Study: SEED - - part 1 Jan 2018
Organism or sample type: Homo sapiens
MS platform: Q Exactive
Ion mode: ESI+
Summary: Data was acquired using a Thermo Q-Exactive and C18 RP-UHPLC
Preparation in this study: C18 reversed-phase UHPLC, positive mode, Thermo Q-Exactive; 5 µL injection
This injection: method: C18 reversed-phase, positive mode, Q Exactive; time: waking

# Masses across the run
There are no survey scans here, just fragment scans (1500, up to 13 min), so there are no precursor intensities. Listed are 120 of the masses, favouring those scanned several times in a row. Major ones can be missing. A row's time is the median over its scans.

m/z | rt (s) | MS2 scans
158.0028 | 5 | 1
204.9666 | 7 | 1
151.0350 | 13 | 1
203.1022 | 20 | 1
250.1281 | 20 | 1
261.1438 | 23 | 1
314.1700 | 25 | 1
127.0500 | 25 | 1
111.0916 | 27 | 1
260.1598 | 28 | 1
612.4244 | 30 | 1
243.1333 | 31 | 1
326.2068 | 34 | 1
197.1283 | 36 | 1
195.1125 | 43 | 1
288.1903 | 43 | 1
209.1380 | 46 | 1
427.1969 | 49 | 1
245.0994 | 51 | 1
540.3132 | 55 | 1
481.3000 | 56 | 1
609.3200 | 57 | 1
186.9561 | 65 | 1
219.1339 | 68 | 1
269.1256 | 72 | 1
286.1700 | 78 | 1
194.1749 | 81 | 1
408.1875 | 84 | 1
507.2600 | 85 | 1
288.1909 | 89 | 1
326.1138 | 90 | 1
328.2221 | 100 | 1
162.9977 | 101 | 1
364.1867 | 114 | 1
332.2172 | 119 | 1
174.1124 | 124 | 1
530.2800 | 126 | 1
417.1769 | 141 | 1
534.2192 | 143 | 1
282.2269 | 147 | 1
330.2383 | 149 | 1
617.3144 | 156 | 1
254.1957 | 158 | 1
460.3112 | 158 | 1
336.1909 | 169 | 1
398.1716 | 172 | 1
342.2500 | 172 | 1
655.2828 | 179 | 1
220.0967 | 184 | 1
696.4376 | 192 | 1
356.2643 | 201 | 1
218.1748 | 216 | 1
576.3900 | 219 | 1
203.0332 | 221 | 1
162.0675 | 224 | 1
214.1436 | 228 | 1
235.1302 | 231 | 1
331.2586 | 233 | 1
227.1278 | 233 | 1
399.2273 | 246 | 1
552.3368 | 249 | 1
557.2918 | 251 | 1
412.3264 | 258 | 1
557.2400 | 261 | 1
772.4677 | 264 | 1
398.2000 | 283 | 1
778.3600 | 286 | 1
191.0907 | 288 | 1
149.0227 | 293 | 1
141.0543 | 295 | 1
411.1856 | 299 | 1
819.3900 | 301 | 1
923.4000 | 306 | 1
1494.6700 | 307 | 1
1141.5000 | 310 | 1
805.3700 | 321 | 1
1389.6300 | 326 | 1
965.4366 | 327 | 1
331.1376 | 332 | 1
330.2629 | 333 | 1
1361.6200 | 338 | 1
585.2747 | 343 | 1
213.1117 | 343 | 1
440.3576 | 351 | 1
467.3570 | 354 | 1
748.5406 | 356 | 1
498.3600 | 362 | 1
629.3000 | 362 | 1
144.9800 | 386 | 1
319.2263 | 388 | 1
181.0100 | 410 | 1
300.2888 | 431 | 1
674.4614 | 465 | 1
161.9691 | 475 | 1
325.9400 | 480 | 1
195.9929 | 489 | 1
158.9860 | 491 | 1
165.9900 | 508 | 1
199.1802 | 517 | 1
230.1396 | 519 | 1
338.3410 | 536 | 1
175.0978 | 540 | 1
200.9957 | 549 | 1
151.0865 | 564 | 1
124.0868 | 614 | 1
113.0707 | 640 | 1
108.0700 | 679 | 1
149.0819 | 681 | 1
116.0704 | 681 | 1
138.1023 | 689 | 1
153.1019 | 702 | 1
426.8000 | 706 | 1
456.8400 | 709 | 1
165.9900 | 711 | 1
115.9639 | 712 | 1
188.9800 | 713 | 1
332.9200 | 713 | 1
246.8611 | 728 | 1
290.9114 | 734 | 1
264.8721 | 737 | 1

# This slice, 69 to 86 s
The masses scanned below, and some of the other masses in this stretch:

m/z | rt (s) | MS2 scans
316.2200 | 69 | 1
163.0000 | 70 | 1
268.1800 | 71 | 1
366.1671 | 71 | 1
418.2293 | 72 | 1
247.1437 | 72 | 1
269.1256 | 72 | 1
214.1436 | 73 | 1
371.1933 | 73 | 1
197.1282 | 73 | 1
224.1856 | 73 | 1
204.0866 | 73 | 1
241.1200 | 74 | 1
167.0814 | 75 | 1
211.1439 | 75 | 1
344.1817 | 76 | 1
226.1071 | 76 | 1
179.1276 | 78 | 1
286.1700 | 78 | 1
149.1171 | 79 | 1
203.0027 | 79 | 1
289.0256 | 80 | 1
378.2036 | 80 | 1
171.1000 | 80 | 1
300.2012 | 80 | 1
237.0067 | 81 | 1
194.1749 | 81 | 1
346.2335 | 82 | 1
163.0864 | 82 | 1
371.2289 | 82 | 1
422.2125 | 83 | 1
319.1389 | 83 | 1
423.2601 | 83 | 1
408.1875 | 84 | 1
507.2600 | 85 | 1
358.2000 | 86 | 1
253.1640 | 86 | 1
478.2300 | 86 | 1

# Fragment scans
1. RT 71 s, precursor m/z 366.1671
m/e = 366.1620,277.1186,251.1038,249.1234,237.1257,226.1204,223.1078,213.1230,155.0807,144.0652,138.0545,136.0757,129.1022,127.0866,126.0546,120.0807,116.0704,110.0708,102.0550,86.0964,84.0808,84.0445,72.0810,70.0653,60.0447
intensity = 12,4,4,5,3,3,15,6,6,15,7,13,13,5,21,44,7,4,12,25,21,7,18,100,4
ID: C17H24N3O6+; most likely C17H23N3O6 as [M+H]+. No structure assigned. Confidence 0.80.
Fragment ions: m/z 60.0447 C2H6NO+; m/z 70.0653 C4H8N+; m/z 72.0810 C4H10N+; m/z 84.0445 C4H6NO+; m/z 84.0808 C5H10N+; m/z 86.0964 C5H12N+; m/z 102.0550 C4H8NO2+; m/z 116.0704 C5H10NO2+; m/z 120.0807 C8H10N+; m/z 126.0546 C6H8NO2+; m/z 127.0866 C6H11N2O+; m/z 129.1022 C6H13N2O+; m/z 136.0757 C8H10NO+; m/z 138.0545 C7H8NO2+; m/z 144.0652 C6H10NO3+; m/z 155.0807 C7H11N2O2+; m/z 213.1230 C10H17N2O3+; m/z 223.1078 C11H15N2O3+; m/z 249.1234 C13H17N2O3+; m/z 277.1186 C14H17N2O4+ (loss of C3H7NO2); m/z 366.1620 C17H24N3O6+ (precursor)

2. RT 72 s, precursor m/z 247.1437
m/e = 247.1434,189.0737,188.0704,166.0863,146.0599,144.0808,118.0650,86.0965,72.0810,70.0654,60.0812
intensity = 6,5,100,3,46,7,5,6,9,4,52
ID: Level 2: Hypaphorine | C14H18N2O2 | [M+H]+ | C[N+](C)(C)C(Cc1c[nH]c2ccccc12)C(=O)[O-].
Fragment ions: m/z 60.0812 C3H10N+ protonated trimethylamine; m/z 118.0650 C8H8N+ (*c1c[nH]c2ccccc12); m/z 144.0808 C10H10N+; m/z 146.0599 C9H8NO+; m/z 188.0704 C11H10NO2+ (loss of C3H9N); m/z 247.1434 C14H19N2O2+ (precursor)

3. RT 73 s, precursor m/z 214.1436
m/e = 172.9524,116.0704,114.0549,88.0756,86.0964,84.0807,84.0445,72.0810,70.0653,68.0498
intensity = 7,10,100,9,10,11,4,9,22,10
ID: C11H20NO3+; most likely C11H19NO3 as [M+H]+. No structure assigned. Confidence 0.86.
Fragment ions: m/z 68.0498 C4H6N+; m/z 70.0653 C4H8N+; m/z 72.0810 C4H10N+; m/z 84.0807 C5H10N+; m/z 86.0964 C5H12N+; m/z 88.0756 C4H10NO+; m/z 114.0549 C5H8NO2+; m/z 116.0704 C5H10NO2+ (loss of C6H10O)

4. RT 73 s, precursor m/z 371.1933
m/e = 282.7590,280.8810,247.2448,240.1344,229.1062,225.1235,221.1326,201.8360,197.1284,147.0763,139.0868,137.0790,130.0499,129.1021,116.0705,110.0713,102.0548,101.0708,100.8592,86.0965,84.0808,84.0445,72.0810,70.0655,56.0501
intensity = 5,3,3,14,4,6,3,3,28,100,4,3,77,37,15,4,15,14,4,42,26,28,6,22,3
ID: C16H27N4O6+; most likely C16H26N4O6 as [M+H]+. No structure assigned. Confidence 0.79.
Fragment ions: m/z 70.0655 C4H8N+; m/z 72.0810 C4H10N+; m/z 84.0445 C4H6NO+; m/z 84.0808 C5H10N+; m/z 86.0965 C5H12N+; m/z 101.0708 C4H9N2O+; m/z 102.0548 C4H8NO2+; m/z 116.0705 C5H10NO2+; m/z 129.1021 C6H13N2O+; m/z 130.0499 C5H8NO3+; m/z 147.0763 C5H11N2O3+; m/z 197.1284 C10H17N2O2+; m/z 225.1235 C11H17N2O3+; m/z 240.1344 C11H18N3O3+
Chance of each structure for C16H26N4O6 [M+H]+: 0.07 CC(C)CC(NC(=O)C1CCC(=O)N1)C(=O)NC(CCC(N)=O)C(=O)O (in silico); 0.05 CCC(C)C(NC(=O)C1CCC(=O)N1)C(=O)NC(CCC(N)=O)C(=O)O (in silico); 0.88 something else

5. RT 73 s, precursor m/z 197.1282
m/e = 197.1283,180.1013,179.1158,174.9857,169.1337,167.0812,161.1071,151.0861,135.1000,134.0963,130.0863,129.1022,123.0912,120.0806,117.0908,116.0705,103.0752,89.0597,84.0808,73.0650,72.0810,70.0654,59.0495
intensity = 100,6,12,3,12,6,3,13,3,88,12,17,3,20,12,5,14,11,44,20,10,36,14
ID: Composition C10H17N2O2+; not identified further. Confidence 1.00.
Fragment ions: m/z 59.0495 C3H7O+; m/z 70.0654 C4H8N+; m/z 72.0810 C4H10N+; m/z 73.0650 C4H9O+; m/z 84.0808 C5H10N+; m/z 103.0752 C5H11O2+ (loss of C5H6N2); m/z 116.0705 C5H10NO2+ (loss of C5H7N); m/z 117.0908 C6H13O2+ (loss of C4H4N2); m/z 120.0806 C8H10N+ (loss of C2H7NO2); m/z 129.1022 C6H13N2O+ (loss of C4H4O); m/z 130.0863 C6H12NO2+ (loss of C4H5N); m/z 134.0963 C9H12N+ (loss of CH5NO2); m/z 151.0861 C8H11N2O+ (loss of C2H6O); m/z 167.0812 C8H11N2O2+ (loss of C2H6); m/z 169.1337 C9H17N2O+ (loss of CO); m/z 180.1013 C10H14NO2+ (loss of NH3); m/z 197.1283 C10H17N2O2+ (precursor)

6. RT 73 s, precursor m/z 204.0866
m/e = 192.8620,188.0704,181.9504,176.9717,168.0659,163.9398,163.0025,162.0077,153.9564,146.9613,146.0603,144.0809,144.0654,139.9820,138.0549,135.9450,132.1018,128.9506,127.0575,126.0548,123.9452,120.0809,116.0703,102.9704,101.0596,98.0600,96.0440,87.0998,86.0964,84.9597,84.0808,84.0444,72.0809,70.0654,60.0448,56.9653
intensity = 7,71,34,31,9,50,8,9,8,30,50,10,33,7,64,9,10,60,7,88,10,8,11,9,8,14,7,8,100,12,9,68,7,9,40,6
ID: [M+H-H2O]+ of C8H15NO6; a weak lead is N-acetylglucosamine, CC(=O)NC1C(O)OC(CO)C(O)C1O or something close to it. Confidence 0.63. Class: Organooxygen compounds.
Fragment ions: m/z 60.0448 C2H6NO+; m/z 70.0654 C4H8N+; m/z 72.0809 C4H10N+; m/z 84.0444 C4H6NO+; m/z 84.0808 C5H10N+; m/z 86.0964 C5H12N+; m/z 96.0440 C5H6NO+; m/z 98.0600 C5H8NO+; m/z 101.0596 C5H9O2+; m/z 116.0703 C5H10NO2+ (loss of C3H4O3); m/z 126.0548 C6H8NO2+ (loss of C2H6O3); m/z 132.1018 C6H14NO2+ (loss of C2O3); m/z 138.0549 C7H8NO2+; m/z 144.0654 C6H10NO3+ (loss of C2H4O2); m/z 168.0659 C8H10NO3+ (loss of 2 H2O)
Chance of each structure for C8H15NO6 [M+H-H2O]+: 0.40 N-acetylglucosamine, CC(=O)NC1C(O)OC(CO)C(O)C1O; 0.04 N-Acetyl-D-Mannosamine, CC(=O)NC(C=O)C(O)C(O)C(O)CO; 0.03 CC(=O)NC1C(O)C(O)OC(CO)C1O; 0.53 something else

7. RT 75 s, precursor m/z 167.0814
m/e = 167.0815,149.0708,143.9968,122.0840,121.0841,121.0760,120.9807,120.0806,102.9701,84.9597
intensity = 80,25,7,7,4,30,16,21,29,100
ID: Tentative composition C8H11N2O2+.

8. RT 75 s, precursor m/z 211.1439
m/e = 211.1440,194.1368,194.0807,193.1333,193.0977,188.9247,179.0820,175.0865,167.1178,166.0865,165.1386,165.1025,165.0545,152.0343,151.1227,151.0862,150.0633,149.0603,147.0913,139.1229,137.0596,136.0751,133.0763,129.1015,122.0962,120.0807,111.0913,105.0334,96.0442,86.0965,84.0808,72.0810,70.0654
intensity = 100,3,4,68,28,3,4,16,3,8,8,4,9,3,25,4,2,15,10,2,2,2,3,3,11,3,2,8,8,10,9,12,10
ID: Composition C11H19N2O2+; not identified further. Confidence 0.99.
Fragment ions: m/z 70.0654 C4H8N+; m/z 72.0810 C4H10N+; m/z 84.0808 C5H10N+; m/z 86.0965 C5H12N+; m/z 96.0442 C5H6NO+; m/z 105.0334 C7H5O+; m/z 122.0962 C8H12N+ (loss of C3H7NO2); m/z 129.1015 C6H13N2O+ (loss of C5H6O); m/z 147.0913 C9H11N2+; m/z 151.0862 C8H11N2O+ (loss of C3H8O); m/z 151.1227 C9H15N2+ (loss of C2H4O2); m/z 165.1025 C9H13N2O+ (loss of C2H6O); m/z 165.1386 C10H17N2+ (loss of CH2O2); m/z 166.0865 C9H12NO2+ (loss of C2H7N); m/z 193.1333 C11H17N2O+ (loss of H2O); m/z 211.1440 C11H19N2O2+ (precursor)
Chance of each structure for C11H18N2O2 [M+H]+: 0.04 3-methyl-N-(2-oxoazepan-3-yl)but-2-enamide, CC(C)=CC(=O)NC1CCCCNC1=O; 0.04 3-[[(Z)-4-oxopent-2-en-2-yl]amino]azepan-2-one, CC(=O)C=C(C)NC1CCCCNC1=O; 0.04 2-methyl-N-(2-oxoazepan-3-yl)but-2-enamide, CC=C(C)C(=O)NC1CCCCNC1=O; 0.88 something else

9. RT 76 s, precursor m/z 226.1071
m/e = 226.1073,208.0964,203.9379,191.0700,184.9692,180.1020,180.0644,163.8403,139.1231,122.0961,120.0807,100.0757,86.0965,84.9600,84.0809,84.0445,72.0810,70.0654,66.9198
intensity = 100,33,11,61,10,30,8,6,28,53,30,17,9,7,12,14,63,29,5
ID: Composition C11H16NO4+; not identified further. Confidence 0.99.
Fragment ions: m/z 70.0654 C4H8N+; m/z 72.0810 C4H10N+; m/z 84.0445 C4H6NO+; m/z 84.0809 C5H10N+; m/z 86.0965 C5H12N+; m/z 100.0757 C5H10NO+; m/z 120.0807 C8H10N+; m/z 122.0961 C8H12N+; m/z 180.0644 C9H10NO3+ (loss of C2H6O); m/z 180.1020 C10H14NO2+ (loss of CH2O2); m/z 191.0700 C11H11O3+ (loss of H2O + NH3); m/z 208.0964 C11H14NO3+ (loss of H2O); m/z 226.1073 C11H16NO4+ (precursor)

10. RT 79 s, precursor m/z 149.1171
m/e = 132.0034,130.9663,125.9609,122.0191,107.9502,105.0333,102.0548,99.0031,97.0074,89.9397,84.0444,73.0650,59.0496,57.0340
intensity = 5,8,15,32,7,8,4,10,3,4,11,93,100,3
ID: C7H17O3+; most likely C7H16O3 as [M+H]+. No structure assigned. Confidence 0.94. Class: Organooxygen compounds.
Fragment ions: m/z 59.0496 C3H7O+ (loss of C4H10O2); m/z 73.0650 C4H9O+ (loss of C3H8O2)

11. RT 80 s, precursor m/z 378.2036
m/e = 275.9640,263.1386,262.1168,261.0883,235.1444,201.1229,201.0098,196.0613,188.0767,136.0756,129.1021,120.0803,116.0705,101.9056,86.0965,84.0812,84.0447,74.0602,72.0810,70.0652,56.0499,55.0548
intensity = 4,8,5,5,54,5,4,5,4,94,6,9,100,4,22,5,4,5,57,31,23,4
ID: C19H28N3O5+; most likely C19H27N3O5 as [M+H]+. No structure assigned. Confidence 0.97.
Fragment ions: m/z 55.0548 C4H7+; m/z 56.0499 C3H6N+; m/z 70.0652 C4H8N+; m/z 72.0810 C4H10N+; m/z 74.0602 C3H8NO+; m/z 84.0447 C4H6NO+; m/z 84.0812 C5H10N+; m/z 86.0965 C5H12N+; m/z 116.0705 C5H10NO2+; m/z 120.0803 C8H10N+; m/z 129.1021 C6H13N2O+; m/z 136.0756 C8H10NO+; m/z 201.1229 C9H17N2O3+; m/z 235.1444 C13H19N2O2+; m/z 263.1386 C14H19N2O3+
Chance of each structure for C19H27N3O5 [M+H]+: 0.27 Val-Tyr-Pro, CC(C)C(N)C(=O)NC(Cc1ccc(O)cc1)C(=O)N1CCCC1C(=O)O; 0.20 Tyr-Val-Pro, CC(C)C(NC(=O)C(N)Cc1ccc(O)cc1)C(=O)N1CCCC1C(=O)O; 0.53 something else

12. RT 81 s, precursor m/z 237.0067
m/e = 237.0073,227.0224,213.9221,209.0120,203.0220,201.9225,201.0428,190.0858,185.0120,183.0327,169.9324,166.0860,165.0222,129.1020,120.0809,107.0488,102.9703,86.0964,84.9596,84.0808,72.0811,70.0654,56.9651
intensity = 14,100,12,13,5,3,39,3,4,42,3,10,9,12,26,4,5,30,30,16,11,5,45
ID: Reads as calcium adduct ion (CaC9H9O5+). Confidence 0.50.

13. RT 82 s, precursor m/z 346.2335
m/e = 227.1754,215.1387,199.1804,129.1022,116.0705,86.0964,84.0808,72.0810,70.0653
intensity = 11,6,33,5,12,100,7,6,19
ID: [M+H]+ of C16H31N3O5; a weak lead is Leu-Leu-Thr, CC(C)CC(N)C(=O)NC(CC(C)C)C(=O)NC(C(=O)O)C(C)O or something close to it. Confidence 0.50. Class: Polypeptides.
Fragment ions: m/z 70.0653 C4H8N+; m/z 72.0810 C4H10N+; m/z 84.0808 C5H10N+; m/z 86.0964 C5H12N+; m/z 116.0705 C5H10NO2+; m/z 129.1022 C6H13N2O+; m/z 199.1804 C11H23N2O+; m/z 215.1387 C10H19N2O3+; m/z 227.1754 C12H23N2O2+

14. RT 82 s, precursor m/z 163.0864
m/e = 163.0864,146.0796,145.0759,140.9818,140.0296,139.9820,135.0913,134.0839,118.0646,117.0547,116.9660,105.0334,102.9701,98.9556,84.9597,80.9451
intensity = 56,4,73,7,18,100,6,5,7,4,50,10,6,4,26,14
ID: Tentative composition C9H11N2O+. Much of the strong signal is not assigned to this ion.

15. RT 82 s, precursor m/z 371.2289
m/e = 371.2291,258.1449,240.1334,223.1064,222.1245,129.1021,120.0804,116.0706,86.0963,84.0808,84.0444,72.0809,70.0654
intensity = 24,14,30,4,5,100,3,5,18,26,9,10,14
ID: Composition C17H31N4O5+; not identified further. Confidence 1.00.
Fragment ions: m/z 70.0654 C4H8N+; m/z 72.0809 C4H10N+; m/z 84.0444 C4H6NO+; m/z 84.0808 C5H10N+; m/z 86.0963 C5H12N+; m/z 116.0706 C5H10NO2+; m/z 129.1021 C6H13N2O+; m/z 240.1334 C11H18N3O3+; m/z 258.1449 C11H20N3O4+; m/z 371.2291 C17H31N4O5+ (precursor)
Chance of each structure: 0.06 Glu-Lys-Leu, CC(C)CC(NC(=O)C(CCCCN)NC(=O)C(N)CCC(=O)O)C(=O)O as [M+H-H2O]+; 0.04 CC(C)CC(NC(=O)C(CCCCN)NC(=O)C1CCC(=O)N1)C(=O)O as [M+H]+ (in silico); 0.04 Glu-Lys-Ile, CCC(C)C(NC(=O)C(CCCCN)NC(=O)C(N)CCC(=O)O)C(=O)O as [M+H-H2O]+; 0.86 something else

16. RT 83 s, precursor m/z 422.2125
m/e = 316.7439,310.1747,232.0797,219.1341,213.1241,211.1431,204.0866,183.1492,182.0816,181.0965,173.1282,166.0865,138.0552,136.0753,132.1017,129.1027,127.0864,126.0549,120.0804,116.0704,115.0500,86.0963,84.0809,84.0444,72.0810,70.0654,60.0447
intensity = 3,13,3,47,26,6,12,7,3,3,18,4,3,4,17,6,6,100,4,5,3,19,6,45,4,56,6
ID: C17H32N3O9+; most likely C17H31N3O9 as [M+H]+. No structure assigned. Confidence 0.94.
Fragment ions: m/z 60.0447 C2H6NO+; m/z 70.0654 C4H8N+; m/z 72.0810 C4H10N+; m/z 84.0444 C4H6NO+; m/z 84.0809 C5H10N+; m/z 86.0963 C5H12N+; m/z 116.0704 C5H10NO2+; m/z 120.0804 C8H10N+; m/z 126.0549 C6H8NO2+; m/z 127.0864 C6H11N2O+; m/z 129.1027 C6H13N2O+; m/z 132.1017 C6H14NO2+; m/z 173.1282 C8H17N2O2+; m/z 183.1492 C10H19N2O+; m/z 204.0866 C8H14NO5+; m/z 211.1431 C11H19N2O2+; m/z 213.1241 C10H17N2O3+; m/z 219.1341 C9H19N2O4+; m/z 310.1747 C15H24N3O4+
Chance of each structure for C17H31N3O9 [M+H]+: 0.07 CC(=O)NC1C(OCC(N)C(=O)NC(CC(C)C)C(=O)O)OC(CO)C(O)C1O (in silico); 0.07 CCC(C)C(NC(=O)C(N)COC1OC(CO)C(O)C(O)C1NC(C)=O)C(=O)O (in silico); 0.86 something else

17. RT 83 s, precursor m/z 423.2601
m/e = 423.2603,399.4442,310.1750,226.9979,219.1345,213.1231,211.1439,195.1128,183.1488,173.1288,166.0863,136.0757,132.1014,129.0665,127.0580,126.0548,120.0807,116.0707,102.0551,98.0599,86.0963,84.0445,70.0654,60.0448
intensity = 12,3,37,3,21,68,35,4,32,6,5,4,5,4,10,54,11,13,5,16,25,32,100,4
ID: C21H35N4O5+; most likely C21H34N4O5 as [M+H]+. No structure assigned. Confidence 0.97.
Fragment ions: m/z 60.0448 C2H6NO+; m/z 70.0654 C4H8N+; m/z 84.0445 C4H6NO+; m/z 86.0963 C5H12N+; m/z 98.0599 C5H8NO+; m/z 102.0551 C4H8NO2+; m/z 116.0707 C5H10NO2+; m/z 120.0807 C8H10N+; m/z 126.0548 C6H8NO2+; m/z 132.1014 C6H14NO2+; m/z 136.0757 C8H10NO+; m/z 166.0863 C9H12NO2+; m/z 173.1288 C8H17N2O2+; m/z 183.1488 C10H19N2O+; m/z 211.1439 C11H19N2O2+; m/z 213.1231 C10H17N2O3+; m/z 219.1345 C9H19N2O4+; m/z 310.1750 C15H24N3O4+; m/z 423.2603 C21H35N4O5+ (precursor)
Chance of each structure for C21H34N4O5 [M+H]+: 0.12 CC(C)CC(N)C(=O)N1CCCC1C(=O)N1CCCC1C(=O)N1CCCC1C(=O)O (in silico); 0.09 CCC(C)C(N)C(=O)N1CCCC1C(=O)N1CCCC1C(=O)N1CCCC1C(=O)O (in silico); 0.79 something else

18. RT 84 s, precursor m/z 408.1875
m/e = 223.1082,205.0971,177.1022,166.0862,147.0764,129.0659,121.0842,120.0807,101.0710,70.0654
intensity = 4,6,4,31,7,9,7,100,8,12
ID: C18H26N5O6+; most likely C18H25N5O6 as [M+H]+. No structure assigned. Confidence 0.97.
Fragment ions: m/z 70.0654 C4H8N+; m/z 101.0710 C4H9N2O+; m/z 120.0807 C8H10N+; m/z 129.0659 C5H9N2O2+; m/z 147.0764 C5H11N2O3+; m/z 166.0862 C9H12NO2+; m/z 205.0971 C11H13N2O2+

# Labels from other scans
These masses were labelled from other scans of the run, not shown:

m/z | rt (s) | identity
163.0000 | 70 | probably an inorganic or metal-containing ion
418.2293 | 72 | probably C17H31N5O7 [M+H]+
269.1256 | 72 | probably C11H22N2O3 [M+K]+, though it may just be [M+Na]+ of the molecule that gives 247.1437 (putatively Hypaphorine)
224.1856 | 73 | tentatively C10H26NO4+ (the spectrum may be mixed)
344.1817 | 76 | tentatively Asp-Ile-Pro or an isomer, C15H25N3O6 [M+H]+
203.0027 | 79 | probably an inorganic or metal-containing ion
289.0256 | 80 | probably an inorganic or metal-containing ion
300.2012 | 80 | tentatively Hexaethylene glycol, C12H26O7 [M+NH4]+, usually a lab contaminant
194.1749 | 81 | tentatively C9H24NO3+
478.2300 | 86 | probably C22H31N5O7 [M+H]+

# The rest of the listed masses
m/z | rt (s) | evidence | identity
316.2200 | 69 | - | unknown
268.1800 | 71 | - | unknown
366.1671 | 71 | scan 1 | probably C17H23N3O6 [M+H]+
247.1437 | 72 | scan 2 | putatively Hypaphorine, C14H18N2O2 [M+H]+
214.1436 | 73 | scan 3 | probably C11H19NO3 [M+H]+
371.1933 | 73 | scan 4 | probably C16H26N4O6 [M+H]+
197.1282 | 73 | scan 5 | C10H17N2O2+
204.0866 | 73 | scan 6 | tentatively N-acetylglucosamine or an isomer, C8H15NO6 [M+H-H2O]+
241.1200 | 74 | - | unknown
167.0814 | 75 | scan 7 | tentatively C8H11N2O2+
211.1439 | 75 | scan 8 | C11H19N2O2+
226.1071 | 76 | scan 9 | C11H16NO4+
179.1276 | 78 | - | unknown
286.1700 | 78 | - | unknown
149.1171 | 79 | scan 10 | probably C7H16O3 [M+H]+
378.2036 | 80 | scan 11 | probably C19H27N3O5 [M+H]+
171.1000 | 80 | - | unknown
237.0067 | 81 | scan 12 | probably a calcium adduct ion
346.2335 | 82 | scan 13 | tentatively Leu-Leu-Thr or an isomer, C16H31N3O5 [M+H]+
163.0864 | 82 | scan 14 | tentatively C9H11N2O+ (the spectrum may be mixed)
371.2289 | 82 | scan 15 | C17H31N4O5+
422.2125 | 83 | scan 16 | probably C17H31N3O9 [M+H]+
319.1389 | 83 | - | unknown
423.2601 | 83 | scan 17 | probably C21H34N4O5 [M+H]+
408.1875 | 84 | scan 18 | probably C18H25N5O6 [M+H]+
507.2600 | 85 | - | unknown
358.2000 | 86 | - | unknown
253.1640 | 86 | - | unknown